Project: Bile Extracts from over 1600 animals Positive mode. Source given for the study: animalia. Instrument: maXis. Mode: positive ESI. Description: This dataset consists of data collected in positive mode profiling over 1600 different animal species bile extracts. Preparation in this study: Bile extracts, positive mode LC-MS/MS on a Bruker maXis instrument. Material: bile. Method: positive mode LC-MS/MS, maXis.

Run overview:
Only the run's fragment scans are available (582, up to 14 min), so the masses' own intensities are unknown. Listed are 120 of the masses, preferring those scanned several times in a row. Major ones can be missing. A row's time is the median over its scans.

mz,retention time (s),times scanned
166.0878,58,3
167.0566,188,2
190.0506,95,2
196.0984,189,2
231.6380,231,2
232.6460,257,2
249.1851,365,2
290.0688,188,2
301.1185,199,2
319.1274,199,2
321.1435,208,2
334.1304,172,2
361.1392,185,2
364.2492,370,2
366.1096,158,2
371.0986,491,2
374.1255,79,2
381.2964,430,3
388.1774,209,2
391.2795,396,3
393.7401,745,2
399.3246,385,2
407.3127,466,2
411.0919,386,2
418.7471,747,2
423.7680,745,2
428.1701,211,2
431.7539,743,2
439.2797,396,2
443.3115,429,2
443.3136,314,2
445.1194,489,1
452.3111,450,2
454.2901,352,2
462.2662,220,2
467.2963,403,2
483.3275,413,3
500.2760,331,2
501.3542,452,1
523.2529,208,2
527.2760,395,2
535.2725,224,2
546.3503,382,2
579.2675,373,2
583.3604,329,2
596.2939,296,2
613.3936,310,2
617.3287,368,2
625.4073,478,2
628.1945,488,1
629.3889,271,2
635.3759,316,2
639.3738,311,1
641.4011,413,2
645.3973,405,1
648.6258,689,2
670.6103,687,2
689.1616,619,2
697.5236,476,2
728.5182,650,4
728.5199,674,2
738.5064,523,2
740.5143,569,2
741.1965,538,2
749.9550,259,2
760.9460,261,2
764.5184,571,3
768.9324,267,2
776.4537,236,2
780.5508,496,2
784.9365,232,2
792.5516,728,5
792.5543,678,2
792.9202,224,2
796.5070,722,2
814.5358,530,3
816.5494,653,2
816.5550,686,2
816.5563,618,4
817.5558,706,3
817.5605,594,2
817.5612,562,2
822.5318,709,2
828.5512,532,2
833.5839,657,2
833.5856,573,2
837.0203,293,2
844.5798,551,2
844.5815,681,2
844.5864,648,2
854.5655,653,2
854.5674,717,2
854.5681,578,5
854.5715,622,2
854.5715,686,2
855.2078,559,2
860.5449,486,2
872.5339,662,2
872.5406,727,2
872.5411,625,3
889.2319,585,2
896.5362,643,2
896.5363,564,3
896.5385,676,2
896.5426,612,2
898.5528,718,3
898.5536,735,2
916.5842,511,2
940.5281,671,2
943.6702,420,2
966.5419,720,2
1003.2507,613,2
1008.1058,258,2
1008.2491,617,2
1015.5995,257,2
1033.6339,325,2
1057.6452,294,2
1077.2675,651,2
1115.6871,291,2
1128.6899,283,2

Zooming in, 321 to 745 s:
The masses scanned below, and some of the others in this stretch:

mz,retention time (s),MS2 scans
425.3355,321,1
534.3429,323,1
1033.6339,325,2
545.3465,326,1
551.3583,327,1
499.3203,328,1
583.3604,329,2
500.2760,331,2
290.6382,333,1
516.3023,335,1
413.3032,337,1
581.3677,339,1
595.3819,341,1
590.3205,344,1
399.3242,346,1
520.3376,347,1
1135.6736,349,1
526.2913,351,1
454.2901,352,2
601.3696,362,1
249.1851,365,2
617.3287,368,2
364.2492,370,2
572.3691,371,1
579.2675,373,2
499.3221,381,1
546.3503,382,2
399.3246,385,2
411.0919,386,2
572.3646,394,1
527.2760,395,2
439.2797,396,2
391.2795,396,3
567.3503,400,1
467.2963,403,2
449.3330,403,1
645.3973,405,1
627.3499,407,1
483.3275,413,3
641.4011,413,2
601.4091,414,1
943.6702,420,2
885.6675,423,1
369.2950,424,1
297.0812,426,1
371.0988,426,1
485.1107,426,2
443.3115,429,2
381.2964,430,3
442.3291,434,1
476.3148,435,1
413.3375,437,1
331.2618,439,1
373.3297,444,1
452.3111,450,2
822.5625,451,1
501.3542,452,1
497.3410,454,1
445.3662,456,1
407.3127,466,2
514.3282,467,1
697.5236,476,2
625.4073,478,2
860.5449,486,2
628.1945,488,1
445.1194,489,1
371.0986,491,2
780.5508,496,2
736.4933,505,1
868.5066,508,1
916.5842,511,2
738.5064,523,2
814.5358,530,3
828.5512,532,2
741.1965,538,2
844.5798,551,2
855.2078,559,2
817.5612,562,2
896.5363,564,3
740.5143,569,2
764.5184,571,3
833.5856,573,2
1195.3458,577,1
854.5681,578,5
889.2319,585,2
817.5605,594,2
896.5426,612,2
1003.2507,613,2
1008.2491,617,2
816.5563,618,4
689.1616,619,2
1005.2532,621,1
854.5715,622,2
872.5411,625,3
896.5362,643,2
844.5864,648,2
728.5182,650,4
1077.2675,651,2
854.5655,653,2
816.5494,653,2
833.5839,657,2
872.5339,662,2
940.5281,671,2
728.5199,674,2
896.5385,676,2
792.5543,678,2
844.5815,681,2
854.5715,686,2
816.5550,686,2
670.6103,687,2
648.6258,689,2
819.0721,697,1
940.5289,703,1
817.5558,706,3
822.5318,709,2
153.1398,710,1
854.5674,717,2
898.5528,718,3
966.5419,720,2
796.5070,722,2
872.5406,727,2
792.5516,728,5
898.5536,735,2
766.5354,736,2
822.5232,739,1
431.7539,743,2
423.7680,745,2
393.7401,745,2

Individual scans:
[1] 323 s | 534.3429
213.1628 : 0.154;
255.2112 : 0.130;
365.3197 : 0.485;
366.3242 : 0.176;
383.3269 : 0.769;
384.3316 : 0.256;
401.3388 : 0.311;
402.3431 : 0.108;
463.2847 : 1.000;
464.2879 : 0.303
Tentative composition C27H52NO7S+. (p = 0.69).
Fragment ions:
- 463.2847 C27H43O4S+
- 255.2112 C19H27+
- 213.1628 C16H21+

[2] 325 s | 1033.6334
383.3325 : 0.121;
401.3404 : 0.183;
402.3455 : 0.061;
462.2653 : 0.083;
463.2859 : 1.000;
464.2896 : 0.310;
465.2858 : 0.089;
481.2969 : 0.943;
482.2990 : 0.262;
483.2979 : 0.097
Tentative composition C54H97O14S2+. (p = 0.83). Likely class: Steroids and steroid derivatives.
Fragment ions:
- 401.3404 C27H45O2+

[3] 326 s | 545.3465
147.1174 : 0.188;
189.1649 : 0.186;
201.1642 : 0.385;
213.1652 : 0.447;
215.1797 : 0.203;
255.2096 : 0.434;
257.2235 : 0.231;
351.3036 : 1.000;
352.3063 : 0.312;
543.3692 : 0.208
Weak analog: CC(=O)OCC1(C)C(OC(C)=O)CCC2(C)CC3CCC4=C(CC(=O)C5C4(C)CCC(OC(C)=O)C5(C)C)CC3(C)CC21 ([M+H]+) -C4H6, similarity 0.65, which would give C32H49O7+.

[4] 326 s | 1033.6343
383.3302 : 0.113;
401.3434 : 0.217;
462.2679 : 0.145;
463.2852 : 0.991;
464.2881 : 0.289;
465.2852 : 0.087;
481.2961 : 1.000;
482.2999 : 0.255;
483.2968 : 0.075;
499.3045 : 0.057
Tentative composition C54H97O14S2+. (p = 0.83).
Fragment ions:
- 383.3302 C27H43O+

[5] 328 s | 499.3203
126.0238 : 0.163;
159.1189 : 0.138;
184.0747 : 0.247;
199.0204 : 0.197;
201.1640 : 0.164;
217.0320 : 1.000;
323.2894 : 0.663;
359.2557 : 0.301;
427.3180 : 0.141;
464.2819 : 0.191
Mass differences fit H2O + NH3 to 464.2819, C6H8O6 to 323.2894.

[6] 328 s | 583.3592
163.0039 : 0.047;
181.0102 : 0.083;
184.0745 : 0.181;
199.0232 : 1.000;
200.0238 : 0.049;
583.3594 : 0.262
Tentative composition C33H52NaO7+. This ion alone may not settle the call. (p = 0.52).
Fragment ions:
- 583.3594 C33H52NaO7+ (precursor)
- 181.0102 C6H6NaO5+

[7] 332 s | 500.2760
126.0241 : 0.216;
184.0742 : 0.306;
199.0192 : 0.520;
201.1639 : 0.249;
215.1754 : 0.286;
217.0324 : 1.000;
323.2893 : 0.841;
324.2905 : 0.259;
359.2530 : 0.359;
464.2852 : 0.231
Ion formula C25H43NO7P+; adduct and structure open. A better scan would help confirm this. (p = 0.94).
Fragment ions:
- 201.1639 C15H21+

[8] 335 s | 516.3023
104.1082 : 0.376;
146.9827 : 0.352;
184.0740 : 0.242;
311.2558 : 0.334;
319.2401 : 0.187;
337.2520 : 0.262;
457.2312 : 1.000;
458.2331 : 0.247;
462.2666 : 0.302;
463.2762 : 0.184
Tentative composition C26H46NO7S+. (p = 0.66).
Fragment ions:
- 463.2762 C23H43O7S+ (loss of C3H3N)
- 462.2666 C26H40NO4S+ (loss of 3 H2O)
- 457.2312 C23H37O7S+ (loss of C3H9N)
- 337.2520 C24H33O+
- 319.2401 C24H31+
- 311.2558 C19H35O3+
- 104.1082 C5H14NO+
Possible structures for C26H45NO7S [M+H]+ (probability):
- Taurocholic acid, CC(CCC(=O)NCCS(=O)(=O)O)C1CCC2C3C(O)CC4CC(O)CCC4(C)C3CC(O)C12C, p=0.07
- CC(CCC(=O)NCCS(=O)(=O)O)C1CCC2C3(O)CCC4CC(O)CCC4(C)C3CC(O)C12C, p=0.03
- not listed, p=0.90

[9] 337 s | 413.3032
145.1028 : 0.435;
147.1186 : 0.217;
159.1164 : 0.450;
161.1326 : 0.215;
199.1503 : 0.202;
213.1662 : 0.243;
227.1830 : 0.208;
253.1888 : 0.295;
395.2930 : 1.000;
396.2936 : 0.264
Tentative composition C27H41O3+. (p = 0.85). Likely class: Steroids and steroid derivatives.
Fragment ions:
- 395.2930 C27H39O2+ (loss of H2O)
- 213.1662 C16H21+
- 199.1503 C15H19+
- 161.1326 C12H17+
- 159.1164 C12H15+
- 147.1186 C11H15+
- 145.1028 C11H13+

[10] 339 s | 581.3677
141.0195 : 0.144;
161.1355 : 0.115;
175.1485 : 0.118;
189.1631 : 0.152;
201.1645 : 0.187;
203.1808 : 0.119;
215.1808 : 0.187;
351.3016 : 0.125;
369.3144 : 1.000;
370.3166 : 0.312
Tentative composition C32H53O9+. A better scan would help confirm this. (p = 0.75).
Fragment ions:
- 369.3144 C26H41O+
- 351.3016 C26H39+
- 215.1808 C16H23+
- 203.1808 C15H23+
- 201.1645 C15H21+
- 189.1631 C14H21+
- 175.1485 C13H19+
- 141.0195 C6H5O4+

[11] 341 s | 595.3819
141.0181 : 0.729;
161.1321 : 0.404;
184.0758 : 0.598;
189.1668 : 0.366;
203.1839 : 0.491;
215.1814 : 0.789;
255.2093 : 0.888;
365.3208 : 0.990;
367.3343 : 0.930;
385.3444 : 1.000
No annotation.

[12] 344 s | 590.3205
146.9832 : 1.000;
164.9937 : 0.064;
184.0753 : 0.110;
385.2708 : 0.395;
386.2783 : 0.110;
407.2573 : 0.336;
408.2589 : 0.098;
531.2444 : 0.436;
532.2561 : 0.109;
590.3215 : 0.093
A weak lead: LPC 22:6, C30H50NO7P, [M+Na]+. (p = 0.65).
Fragment ions:
- 590.3215 C30H50NNaO7P+ (precursor)
- 531.2444 C27H41NaO7P+ (loss of C3H9N)

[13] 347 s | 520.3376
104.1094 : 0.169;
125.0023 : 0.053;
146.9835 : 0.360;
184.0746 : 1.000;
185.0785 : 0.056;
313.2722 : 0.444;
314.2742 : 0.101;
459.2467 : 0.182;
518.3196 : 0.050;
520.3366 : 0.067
A weak lead: LPC 18:2, C26H50NO7P, [M+H]+. (p = 0.54).
Fragment ions:
- 520.3366 C26H51NO7P+ (precursor)
- 313.2722 C19H37O3+
- 146.9835 C4H4O4P+

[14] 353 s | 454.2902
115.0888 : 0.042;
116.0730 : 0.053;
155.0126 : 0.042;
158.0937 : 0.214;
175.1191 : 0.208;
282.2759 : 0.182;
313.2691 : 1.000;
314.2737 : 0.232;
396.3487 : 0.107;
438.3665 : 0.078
A weak lead: LPE 16:0, C21H44NO7P, [M+H]+. (p = 0.56)

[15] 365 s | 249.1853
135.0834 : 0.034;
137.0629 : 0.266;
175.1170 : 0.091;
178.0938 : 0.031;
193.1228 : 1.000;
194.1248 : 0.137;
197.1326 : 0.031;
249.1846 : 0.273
Ion C16H25O2+, likely [M+H]+ of C16H24O2; structure open. A better scan would help confirm this. (p = 0.82).
Fragment ions:
- 249.1846 C16H25O2+ (precursor)
- 193.1228 C12H17O2+ (loss of C4H8)

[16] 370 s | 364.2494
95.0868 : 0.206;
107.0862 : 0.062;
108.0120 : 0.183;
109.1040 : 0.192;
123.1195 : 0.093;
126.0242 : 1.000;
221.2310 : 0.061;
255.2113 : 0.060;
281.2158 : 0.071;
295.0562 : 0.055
Tentative composition C18H38NO4S+. A better scan would help confirm this. Much of the strong signal is not assigned to this ion.

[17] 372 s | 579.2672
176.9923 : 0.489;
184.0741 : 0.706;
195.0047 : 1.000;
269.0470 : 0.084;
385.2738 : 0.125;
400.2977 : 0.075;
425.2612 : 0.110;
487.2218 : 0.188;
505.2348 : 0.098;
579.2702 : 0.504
Candidate ion formulas, none certain: C32H39N2O8+, score 0.15; C24H43N4O10S+, score 0.14.

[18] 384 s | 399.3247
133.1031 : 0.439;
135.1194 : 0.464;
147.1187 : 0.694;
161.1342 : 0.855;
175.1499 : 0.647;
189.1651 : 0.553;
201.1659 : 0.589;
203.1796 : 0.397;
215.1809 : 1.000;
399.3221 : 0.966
Ion C27H43O2+, likely [M+H-2H2O]+ of C27H46O4; structure open. (p = 0.74). Likely class: Steroids and steroid derivatives.
Fragment ions:
- 399.3221 C27H43O2+ (precursor)
- 215.1809 C16H23+
- 203.1796 C15H23+
- 201.1659 C15H21+
- 189.1651 C14H21+
- 175.1499 C13H19+
- 161.1342 C12H17+
- 147.1187 C11H15+
- 133.1031 C10H13+
Possible structures (probability):
- 3beta,7beta-Dihydroxy-5beta-cholestan-26-oic acid, CC(CCCC(C)C1CCC2C3C(O)CC4CC(O)CCC4(C)C3CCC12C)C(=O)O as [M+H-2H2O]+, p=0.16
- 3-hydroxy-5-cholestenoic acid, CC(CCCC(C)C1CCC2C3CC=C4CC(O)CCC4(C)C3CCC12C)C(=O)O as [M+H-H2O]+, p=0.16
- not listed, p=0.68

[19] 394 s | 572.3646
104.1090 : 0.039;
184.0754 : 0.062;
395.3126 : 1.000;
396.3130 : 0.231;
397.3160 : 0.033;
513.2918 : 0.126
Ion C28H56NNaO7P+, likely [M+Na]+ of C28H56NO7P; structure open. (p = 0.72). Likely class: Glycerophospholipids. A better scan would help confirm this.
Fragment ions:
- 513.2918 C25H47NaO7P+ (loss of C3H9N)

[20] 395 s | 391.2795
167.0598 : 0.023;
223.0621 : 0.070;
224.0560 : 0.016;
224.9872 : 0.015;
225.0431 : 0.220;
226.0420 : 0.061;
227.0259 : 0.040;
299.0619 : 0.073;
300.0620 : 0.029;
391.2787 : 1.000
Reads as siloxane background ion. (p = 0.95)

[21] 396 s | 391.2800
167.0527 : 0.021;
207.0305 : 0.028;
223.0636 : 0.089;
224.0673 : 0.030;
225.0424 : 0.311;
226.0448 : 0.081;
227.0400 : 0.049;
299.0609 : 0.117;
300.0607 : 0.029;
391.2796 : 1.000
Reads as siloxane background ion. (p = 0.95)

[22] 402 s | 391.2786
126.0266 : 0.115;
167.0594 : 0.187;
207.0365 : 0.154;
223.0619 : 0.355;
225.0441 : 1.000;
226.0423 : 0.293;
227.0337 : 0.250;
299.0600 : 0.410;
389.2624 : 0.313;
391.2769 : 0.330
Reads as siloxane background ion. (p = 0.95)

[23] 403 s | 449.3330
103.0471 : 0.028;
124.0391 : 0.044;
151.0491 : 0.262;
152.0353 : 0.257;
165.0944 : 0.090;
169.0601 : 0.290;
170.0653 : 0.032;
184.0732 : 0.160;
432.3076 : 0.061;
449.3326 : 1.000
Mass differences fit NH3 to 432.3076. Candidate ion formulas, none certain: C24H46N2NaO4+, score 0.13.

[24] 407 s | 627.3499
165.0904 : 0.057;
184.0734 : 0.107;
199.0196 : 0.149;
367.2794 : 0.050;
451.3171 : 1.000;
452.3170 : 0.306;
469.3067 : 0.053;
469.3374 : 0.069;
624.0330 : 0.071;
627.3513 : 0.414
A weak lead: LPI 20:1, C29H55O12P, [M+H]+. A better scan would help confirm this. (p = 0.54).
Fragment ions:
- 627.3513 C29H56O12P+ (precursor)
- 469.3374 C23H49O9+
- 451.3171 C23H48O6P+
- 165.0904 C10H13O2+

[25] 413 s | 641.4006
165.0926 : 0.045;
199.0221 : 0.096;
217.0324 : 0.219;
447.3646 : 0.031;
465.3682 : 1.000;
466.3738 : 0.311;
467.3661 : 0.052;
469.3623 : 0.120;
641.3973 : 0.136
Tentative composition C36H58NaO8+. (p = 0.63).
Fragment ions:
- 641.3973 C36H58NaO8+ (precursor)
- 469.3623 C29H50NaO3+
- 465.3682 C30H50NaO2+
- 165.0926 C10H13O2+

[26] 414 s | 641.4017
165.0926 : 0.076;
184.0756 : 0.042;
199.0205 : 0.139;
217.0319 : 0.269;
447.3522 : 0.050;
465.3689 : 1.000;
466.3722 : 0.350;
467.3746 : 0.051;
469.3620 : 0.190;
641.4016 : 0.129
Tentative composition C36H58NaO8+. (p = 0.63).
Fragment ions:
- 641.4016 C36H58NaO8+ (precursor)
- 469.3620 C29H50NaO3+
- 465.3689 C30H50NaO2+
- 447.3522 C28H47O4+
- 217.0319 C6H10NaO7+
- 165.0926 C10H13O2+

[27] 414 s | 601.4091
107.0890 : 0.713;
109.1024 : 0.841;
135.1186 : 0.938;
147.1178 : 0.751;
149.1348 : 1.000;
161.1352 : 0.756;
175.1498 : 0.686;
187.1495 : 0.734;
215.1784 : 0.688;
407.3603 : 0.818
Tentative composition C36H57O7+. A better scan would help confirm this. (p = 0.78).
Fragment ions:
- 215.1784 C16H23+
- 187.1495 C14H19+
- 175.1498 C13H19+
- 147.1178 C11H15+
- 135.1186 C10H15+
- 109.1024 C8H13+

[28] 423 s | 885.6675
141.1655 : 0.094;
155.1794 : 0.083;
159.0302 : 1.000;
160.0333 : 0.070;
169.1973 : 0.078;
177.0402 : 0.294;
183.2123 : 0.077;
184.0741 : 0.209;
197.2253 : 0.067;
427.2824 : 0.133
Small ions: 169.1973 C12H25+, 155.1794 C11H23+, 141.1655 C10H21+.

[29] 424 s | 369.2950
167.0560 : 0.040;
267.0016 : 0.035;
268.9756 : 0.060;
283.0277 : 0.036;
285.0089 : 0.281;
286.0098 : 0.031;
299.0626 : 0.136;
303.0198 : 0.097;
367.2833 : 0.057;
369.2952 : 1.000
Reads as siloxane background ion. (p = 0.95)

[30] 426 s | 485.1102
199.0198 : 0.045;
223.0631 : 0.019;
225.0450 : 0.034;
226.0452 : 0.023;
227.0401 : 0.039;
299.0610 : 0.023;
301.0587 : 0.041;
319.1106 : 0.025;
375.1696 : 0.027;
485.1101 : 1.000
Reads as siloxane background ion. (p = 0.87)

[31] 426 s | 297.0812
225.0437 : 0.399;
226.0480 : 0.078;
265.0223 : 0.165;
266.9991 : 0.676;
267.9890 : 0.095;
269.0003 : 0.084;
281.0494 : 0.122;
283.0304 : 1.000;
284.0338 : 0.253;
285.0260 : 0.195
Reads as siloxane background ion. (p = 0.54)

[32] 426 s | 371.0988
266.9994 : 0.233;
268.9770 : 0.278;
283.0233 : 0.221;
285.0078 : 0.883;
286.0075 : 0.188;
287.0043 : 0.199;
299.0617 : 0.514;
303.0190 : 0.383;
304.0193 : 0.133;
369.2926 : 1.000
Reads as siloxane background ion. (p = 0.95)

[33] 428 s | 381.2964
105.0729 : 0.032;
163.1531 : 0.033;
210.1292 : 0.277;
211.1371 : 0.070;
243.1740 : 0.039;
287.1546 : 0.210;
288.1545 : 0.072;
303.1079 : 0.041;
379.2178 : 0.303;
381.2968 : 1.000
Tentative composition C23H41O4+. A better scan would help confirm this.

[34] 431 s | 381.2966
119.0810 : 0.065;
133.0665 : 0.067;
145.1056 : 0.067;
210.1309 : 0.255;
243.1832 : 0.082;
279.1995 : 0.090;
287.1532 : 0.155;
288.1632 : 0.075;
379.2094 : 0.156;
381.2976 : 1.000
Tentative composition C23H41O4+. A better scan would help confirm this.

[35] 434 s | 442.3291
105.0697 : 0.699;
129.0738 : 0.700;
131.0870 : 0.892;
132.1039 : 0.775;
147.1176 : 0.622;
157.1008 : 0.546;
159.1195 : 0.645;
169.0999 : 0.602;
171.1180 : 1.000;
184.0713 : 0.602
Small ions: 132.1039 C6H14NO2+.

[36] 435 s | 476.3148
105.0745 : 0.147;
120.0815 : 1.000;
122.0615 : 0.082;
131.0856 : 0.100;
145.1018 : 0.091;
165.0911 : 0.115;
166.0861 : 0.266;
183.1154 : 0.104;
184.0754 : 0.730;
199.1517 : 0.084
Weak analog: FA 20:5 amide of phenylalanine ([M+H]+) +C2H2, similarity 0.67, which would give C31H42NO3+.

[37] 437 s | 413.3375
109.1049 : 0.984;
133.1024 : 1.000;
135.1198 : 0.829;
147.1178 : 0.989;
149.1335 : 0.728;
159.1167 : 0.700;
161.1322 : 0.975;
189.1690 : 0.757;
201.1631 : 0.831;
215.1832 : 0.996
Tentative composition C28H45O2+. (p = 0.56).
Fragment ions:
- 201.1631 C15H21+
- 161.1322 C12H17+
- 159.1167 C12H15+
- 149.1335 C11H17+
- 147.1178 C11H15+
- 133.1024 C10H13+

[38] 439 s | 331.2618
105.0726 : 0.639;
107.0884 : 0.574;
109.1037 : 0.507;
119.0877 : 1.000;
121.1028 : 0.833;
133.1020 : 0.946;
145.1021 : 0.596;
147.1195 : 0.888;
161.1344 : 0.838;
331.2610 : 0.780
Tentative composition C22H35O2+. A better scan would help confirm this. (p = 0.90).
Fragment ions:
- 331.2610 C22H35O2+ (precursor)
- 161.1344 C12H17+
- 145.1021 C11H13+
- 133.1020 C10H13+
- 121.1028 C9H13+
- 119.0877 C9H11+

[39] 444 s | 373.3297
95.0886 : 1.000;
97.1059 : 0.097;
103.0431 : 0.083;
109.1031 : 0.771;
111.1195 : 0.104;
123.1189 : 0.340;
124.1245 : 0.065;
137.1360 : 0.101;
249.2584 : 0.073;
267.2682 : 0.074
Tentative composition C22H45O4+. Much of the strong signal is not assigned to this ion.

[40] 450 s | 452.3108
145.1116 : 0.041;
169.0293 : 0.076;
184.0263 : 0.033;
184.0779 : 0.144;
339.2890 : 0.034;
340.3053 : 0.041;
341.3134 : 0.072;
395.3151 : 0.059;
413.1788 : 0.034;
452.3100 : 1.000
Tentative composition C27H43NNaO3+. A better scan would help confirm this. (p = 0.70).
Fragment ions:
- 452.3100 C27H43NNaO3+ (precursor)
- 184.0779 C12H10NO+

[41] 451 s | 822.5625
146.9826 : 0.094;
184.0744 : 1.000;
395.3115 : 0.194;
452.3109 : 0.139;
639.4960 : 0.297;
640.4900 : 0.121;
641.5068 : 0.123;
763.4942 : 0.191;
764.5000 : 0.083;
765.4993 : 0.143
Tentative composition C46H81NO9P+. (p = 0.73). Likely class: Glycerophospholipids. A better scan would help confirm this.
Fragment ions:
- 763.4942 C43H72O9P+ (loss of C3H9N)
- 146.9826 C4H4O4P+

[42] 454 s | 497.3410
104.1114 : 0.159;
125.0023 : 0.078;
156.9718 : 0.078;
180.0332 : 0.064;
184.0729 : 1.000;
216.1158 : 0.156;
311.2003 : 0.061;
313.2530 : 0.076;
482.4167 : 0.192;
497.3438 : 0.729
Tentative composition C24H51NO7P+. The selected precursor is its M+1 isotope peak. (p = 0.67)

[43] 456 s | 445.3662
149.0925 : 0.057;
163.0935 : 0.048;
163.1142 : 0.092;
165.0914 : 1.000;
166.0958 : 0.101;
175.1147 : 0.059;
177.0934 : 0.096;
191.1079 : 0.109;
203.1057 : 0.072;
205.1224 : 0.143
Tentative composition C29H49O3+. (p = 0.72). Likely class: Prenol lipids.
Fragment ions:
- 205.1224 C13H17O2+
- 203.1057 C13H15O2+
- 191.1079 C12H15O2+
- 177.0934 C11H13O2+
- 165.0914 C10H13O2+
Possible structures for C29H48O3 [M+H]+ (probability):
- Cc1c(C)c2c(c(C)c1O)CC(=O)C(C)(CCCC(C)CCCC(C)CCCC(C)C)O2, p=0.07
- Cc1c(C)c2c(c(C)c1O)CCC(C)(CCCC(C)CCCC(C)CCCC1(C)CO1)O2 (in silico), p=0.06
- Cc1c(C)c2c(c(C)c1O)CCC(C)(CCCC(C)CCCC(C)CCCC(C)C=O)O2 (in silico), p=0.05
- not listed, p=0.82

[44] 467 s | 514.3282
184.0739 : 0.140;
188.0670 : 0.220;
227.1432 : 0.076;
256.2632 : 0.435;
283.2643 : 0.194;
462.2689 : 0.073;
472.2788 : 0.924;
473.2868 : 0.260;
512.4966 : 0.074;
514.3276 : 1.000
Tentative composition C32H45NNaO3+. This ion alone may not settle the call. (p = 0.82).
Fragment ions:
- 514.3276 C32H45NNaO3+ (precursor)
- 472.2788 C29H39NNaO3+ (loss of C3H6)
- 283.2643 C18H35O2+
- 256.2632 C16H34NO+
- 188.0670 C9H11NNaO2+

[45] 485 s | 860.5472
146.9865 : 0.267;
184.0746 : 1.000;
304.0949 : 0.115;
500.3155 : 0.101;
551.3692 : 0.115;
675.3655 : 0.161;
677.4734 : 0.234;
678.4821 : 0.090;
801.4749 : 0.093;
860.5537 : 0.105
Probably PC 40:9;O2, C48H78NO10P, as [M+H]+. A better scan would help confirm this. (p = 0.70).
Fragment ions:
- 860.5537 C48H79NO10P+ (precursor)
- 801.4749 C45H70O10P+ (loss of C3H9N)
- 675.3655 C37H56O9P+
- 500.3155 C26H47NO6P+

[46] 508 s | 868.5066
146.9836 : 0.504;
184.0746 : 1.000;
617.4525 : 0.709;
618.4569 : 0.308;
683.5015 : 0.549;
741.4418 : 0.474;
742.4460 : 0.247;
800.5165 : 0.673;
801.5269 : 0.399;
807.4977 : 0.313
Tentative composition C47H76NNaO10P+. This ion alone may not settle the call. (p = 0.57)

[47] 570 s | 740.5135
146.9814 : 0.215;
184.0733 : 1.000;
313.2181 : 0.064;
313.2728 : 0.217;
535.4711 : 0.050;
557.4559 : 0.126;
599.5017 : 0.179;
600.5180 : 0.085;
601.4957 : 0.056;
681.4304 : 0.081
Tentative composition C41H75NO8P+. (p = 0.76). Likely class: Glycerophospholipids.
Fragment ions:
- 601.4957 C35H70O5P+
- 599.5017 C39H67O4+
- 313.2728 C19H37O3+
- 184.0733 C5H15NO4P+

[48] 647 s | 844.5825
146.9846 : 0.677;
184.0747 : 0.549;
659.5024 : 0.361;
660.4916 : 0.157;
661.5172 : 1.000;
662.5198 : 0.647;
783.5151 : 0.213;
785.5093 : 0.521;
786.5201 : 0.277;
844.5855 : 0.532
Tentative composition C47H84NNaO8P+. (p = 0.61).
Fragment ions:
- 844.5855 C47H84NNaO8P+ (precursor)
- 785.5093 C44H75NaO8P+ (loss of C3H9N)
- 146.9846 C4H4O4P+

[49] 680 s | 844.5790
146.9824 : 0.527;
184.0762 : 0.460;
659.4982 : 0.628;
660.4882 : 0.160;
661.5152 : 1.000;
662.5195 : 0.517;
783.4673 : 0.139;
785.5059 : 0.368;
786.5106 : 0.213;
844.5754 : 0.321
Tentative composition C47H84NNaO8P+. (p = 0.59).
Fragment ions:
- 844.5754 C47H84NNaO8P+ (precursor)
- 786.5106 C43H74NNaO8P+ (loss of C4H10)
- 785.5059 C44H75NaO8P+ (loss of C3H9N)
- 184.0762 C12H10NO+
- 146.9824 C2H5NaO4P+

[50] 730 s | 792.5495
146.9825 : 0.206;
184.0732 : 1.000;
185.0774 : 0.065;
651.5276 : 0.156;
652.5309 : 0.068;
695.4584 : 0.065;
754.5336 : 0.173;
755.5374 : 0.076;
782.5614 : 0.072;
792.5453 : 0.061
Tentative composition C45H79NO8P+. (p = 0.84).
Fragment ions:
- 754.5336 C42H77NO8P+ (loss of C3H2)
- 695.4584 C39H68O8P+ (loss of C6H11N)
- 184.0732 C5H15NO4P+

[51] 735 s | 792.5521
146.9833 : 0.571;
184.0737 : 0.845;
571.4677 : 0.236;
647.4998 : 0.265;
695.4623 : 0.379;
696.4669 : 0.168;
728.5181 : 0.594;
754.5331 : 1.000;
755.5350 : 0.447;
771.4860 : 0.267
Tentative composition C45H79NO8P+. (p = 0.77).
Fragment ions:
- 754.5331 C42H77NO8P+ (loss of C3H2)
- 695.4623 C39H68O8P+ (loss of C6H11N)
- 184.0737 C5H15NO4P+
- 146.9833 C4H4O4P+

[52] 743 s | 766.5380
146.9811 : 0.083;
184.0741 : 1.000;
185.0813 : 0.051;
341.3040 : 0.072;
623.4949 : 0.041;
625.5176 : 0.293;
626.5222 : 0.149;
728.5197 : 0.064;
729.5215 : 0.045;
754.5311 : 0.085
Ion formula C43H77NO8P+; adduct and structure open. (p = 0.93). Likely class: Glycerophospholipids. A better scan would help confirm this.
Fragment ions:
- 728.5197 C40H75NO8P+ (loss of C3H2)
- 341.3040 C21H41O3+
- 185.0813 C9H13O4+

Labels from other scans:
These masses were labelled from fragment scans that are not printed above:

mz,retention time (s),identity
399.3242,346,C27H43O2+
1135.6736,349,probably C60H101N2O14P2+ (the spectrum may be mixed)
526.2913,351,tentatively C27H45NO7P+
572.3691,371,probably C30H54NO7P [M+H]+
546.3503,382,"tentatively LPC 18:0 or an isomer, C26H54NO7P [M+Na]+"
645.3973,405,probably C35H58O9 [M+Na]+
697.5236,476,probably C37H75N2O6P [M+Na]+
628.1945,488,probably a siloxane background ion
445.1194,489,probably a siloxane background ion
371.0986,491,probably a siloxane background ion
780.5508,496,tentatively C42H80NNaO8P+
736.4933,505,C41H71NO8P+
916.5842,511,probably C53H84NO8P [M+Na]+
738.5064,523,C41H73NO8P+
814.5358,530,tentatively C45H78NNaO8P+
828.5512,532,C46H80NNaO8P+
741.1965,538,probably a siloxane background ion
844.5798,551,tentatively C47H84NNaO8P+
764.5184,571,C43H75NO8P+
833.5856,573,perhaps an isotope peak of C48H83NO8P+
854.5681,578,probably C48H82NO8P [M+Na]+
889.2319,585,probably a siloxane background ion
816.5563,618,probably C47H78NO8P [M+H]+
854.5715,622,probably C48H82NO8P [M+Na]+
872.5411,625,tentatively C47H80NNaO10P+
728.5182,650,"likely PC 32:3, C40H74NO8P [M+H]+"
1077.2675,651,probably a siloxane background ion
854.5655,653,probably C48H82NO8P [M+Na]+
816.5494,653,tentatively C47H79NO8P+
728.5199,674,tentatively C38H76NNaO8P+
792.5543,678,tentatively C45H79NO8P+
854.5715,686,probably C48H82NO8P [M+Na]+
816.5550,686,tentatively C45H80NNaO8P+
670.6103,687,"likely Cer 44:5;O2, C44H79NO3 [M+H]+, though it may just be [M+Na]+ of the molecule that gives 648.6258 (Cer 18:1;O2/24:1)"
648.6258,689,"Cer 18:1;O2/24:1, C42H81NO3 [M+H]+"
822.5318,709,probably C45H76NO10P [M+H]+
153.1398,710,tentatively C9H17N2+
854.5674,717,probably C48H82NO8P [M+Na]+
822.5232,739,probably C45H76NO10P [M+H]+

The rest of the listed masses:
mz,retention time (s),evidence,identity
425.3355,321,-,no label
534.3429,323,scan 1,tentatively C27H52NO7S+
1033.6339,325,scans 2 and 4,tentatively C54H97O14S2+
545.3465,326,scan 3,no label
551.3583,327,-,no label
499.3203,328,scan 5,no label
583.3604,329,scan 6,tentatively C33H52NaO7+
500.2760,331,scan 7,probably C25H43NO7P+
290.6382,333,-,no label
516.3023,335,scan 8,tentatively C26H46NO7S+
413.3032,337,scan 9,tentatively C27H41O3+
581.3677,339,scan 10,tentatively C32H53O9+
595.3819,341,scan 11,no label
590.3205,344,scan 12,"tentatively LPC 22:6, C30H50NO7P [M+Na]+"
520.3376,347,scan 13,"tentatively LPC 18:2, C26H50NO7P [M+H]+"
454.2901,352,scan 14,"tentatively LPE 16:0, C21H44NO7P [M+H]+"
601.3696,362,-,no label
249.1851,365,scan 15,probably C16H24O2 [M+H]+
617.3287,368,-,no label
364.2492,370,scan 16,tentatively C18H38NO4S+ (the spectrum may be mixed)
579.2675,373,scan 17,no label
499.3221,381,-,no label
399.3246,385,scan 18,probably C27H46O4 [M+H-2H2O]+
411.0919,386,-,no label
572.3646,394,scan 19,probably C28H56NO7P [M+Na]+
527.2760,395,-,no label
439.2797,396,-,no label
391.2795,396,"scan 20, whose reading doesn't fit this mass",no label
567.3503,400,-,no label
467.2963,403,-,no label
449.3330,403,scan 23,no label
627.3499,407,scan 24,"tentatively LPI 20:1, C29H55O12P [M+H]+"
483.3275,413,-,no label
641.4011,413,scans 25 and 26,tentatively C36H58NaO8+
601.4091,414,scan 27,tentatively C36H57O7+
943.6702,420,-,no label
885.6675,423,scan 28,no label
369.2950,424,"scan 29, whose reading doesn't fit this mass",no label
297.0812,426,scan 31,probably a siloxane background ion
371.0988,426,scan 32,probably a siloxane background ion
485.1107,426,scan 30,probably a siloxane background ion
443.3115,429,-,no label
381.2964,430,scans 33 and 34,tentatively C23H41O4+
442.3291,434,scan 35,no label
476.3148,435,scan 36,no label
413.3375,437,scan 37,tentatively C28H45O2+
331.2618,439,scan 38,tentatively C22H35O2+
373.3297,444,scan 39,tentatively C22H45O4+ (the spectrum may be mixed)
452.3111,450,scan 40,tentatively C27H43NNaO3+
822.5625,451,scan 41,tentatively C46H81NO9P+
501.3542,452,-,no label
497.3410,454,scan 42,perhaps an isotope peak of C24H51NO7P+
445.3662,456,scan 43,tentatively C29H49O3+
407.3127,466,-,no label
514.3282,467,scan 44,tentatively C32H45NNaO3+
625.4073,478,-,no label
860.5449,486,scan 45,"likely PC 40:9;O2, C48H78NO10P [M+H]+"
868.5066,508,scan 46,tentatively C47H76NNaO10P+
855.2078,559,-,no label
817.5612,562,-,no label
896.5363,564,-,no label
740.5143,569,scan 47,tentatively C41H75NO8P+
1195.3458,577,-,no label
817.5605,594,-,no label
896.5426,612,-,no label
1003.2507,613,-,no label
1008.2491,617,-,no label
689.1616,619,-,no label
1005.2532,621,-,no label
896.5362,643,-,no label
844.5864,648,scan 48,tentatively C47H84NNaO8P+
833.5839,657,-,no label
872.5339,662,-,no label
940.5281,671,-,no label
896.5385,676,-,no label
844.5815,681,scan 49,tentatively C47H84NNaO8P+
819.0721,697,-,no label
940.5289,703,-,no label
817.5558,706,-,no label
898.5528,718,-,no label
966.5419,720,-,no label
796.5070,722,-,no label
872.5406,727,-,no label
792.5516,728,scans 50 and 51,tentatively C45H79NO8P+
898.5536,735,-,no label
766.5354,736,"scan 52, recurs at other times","probably C43H77NO8P+ (perhaps background, or a peak's tail)"
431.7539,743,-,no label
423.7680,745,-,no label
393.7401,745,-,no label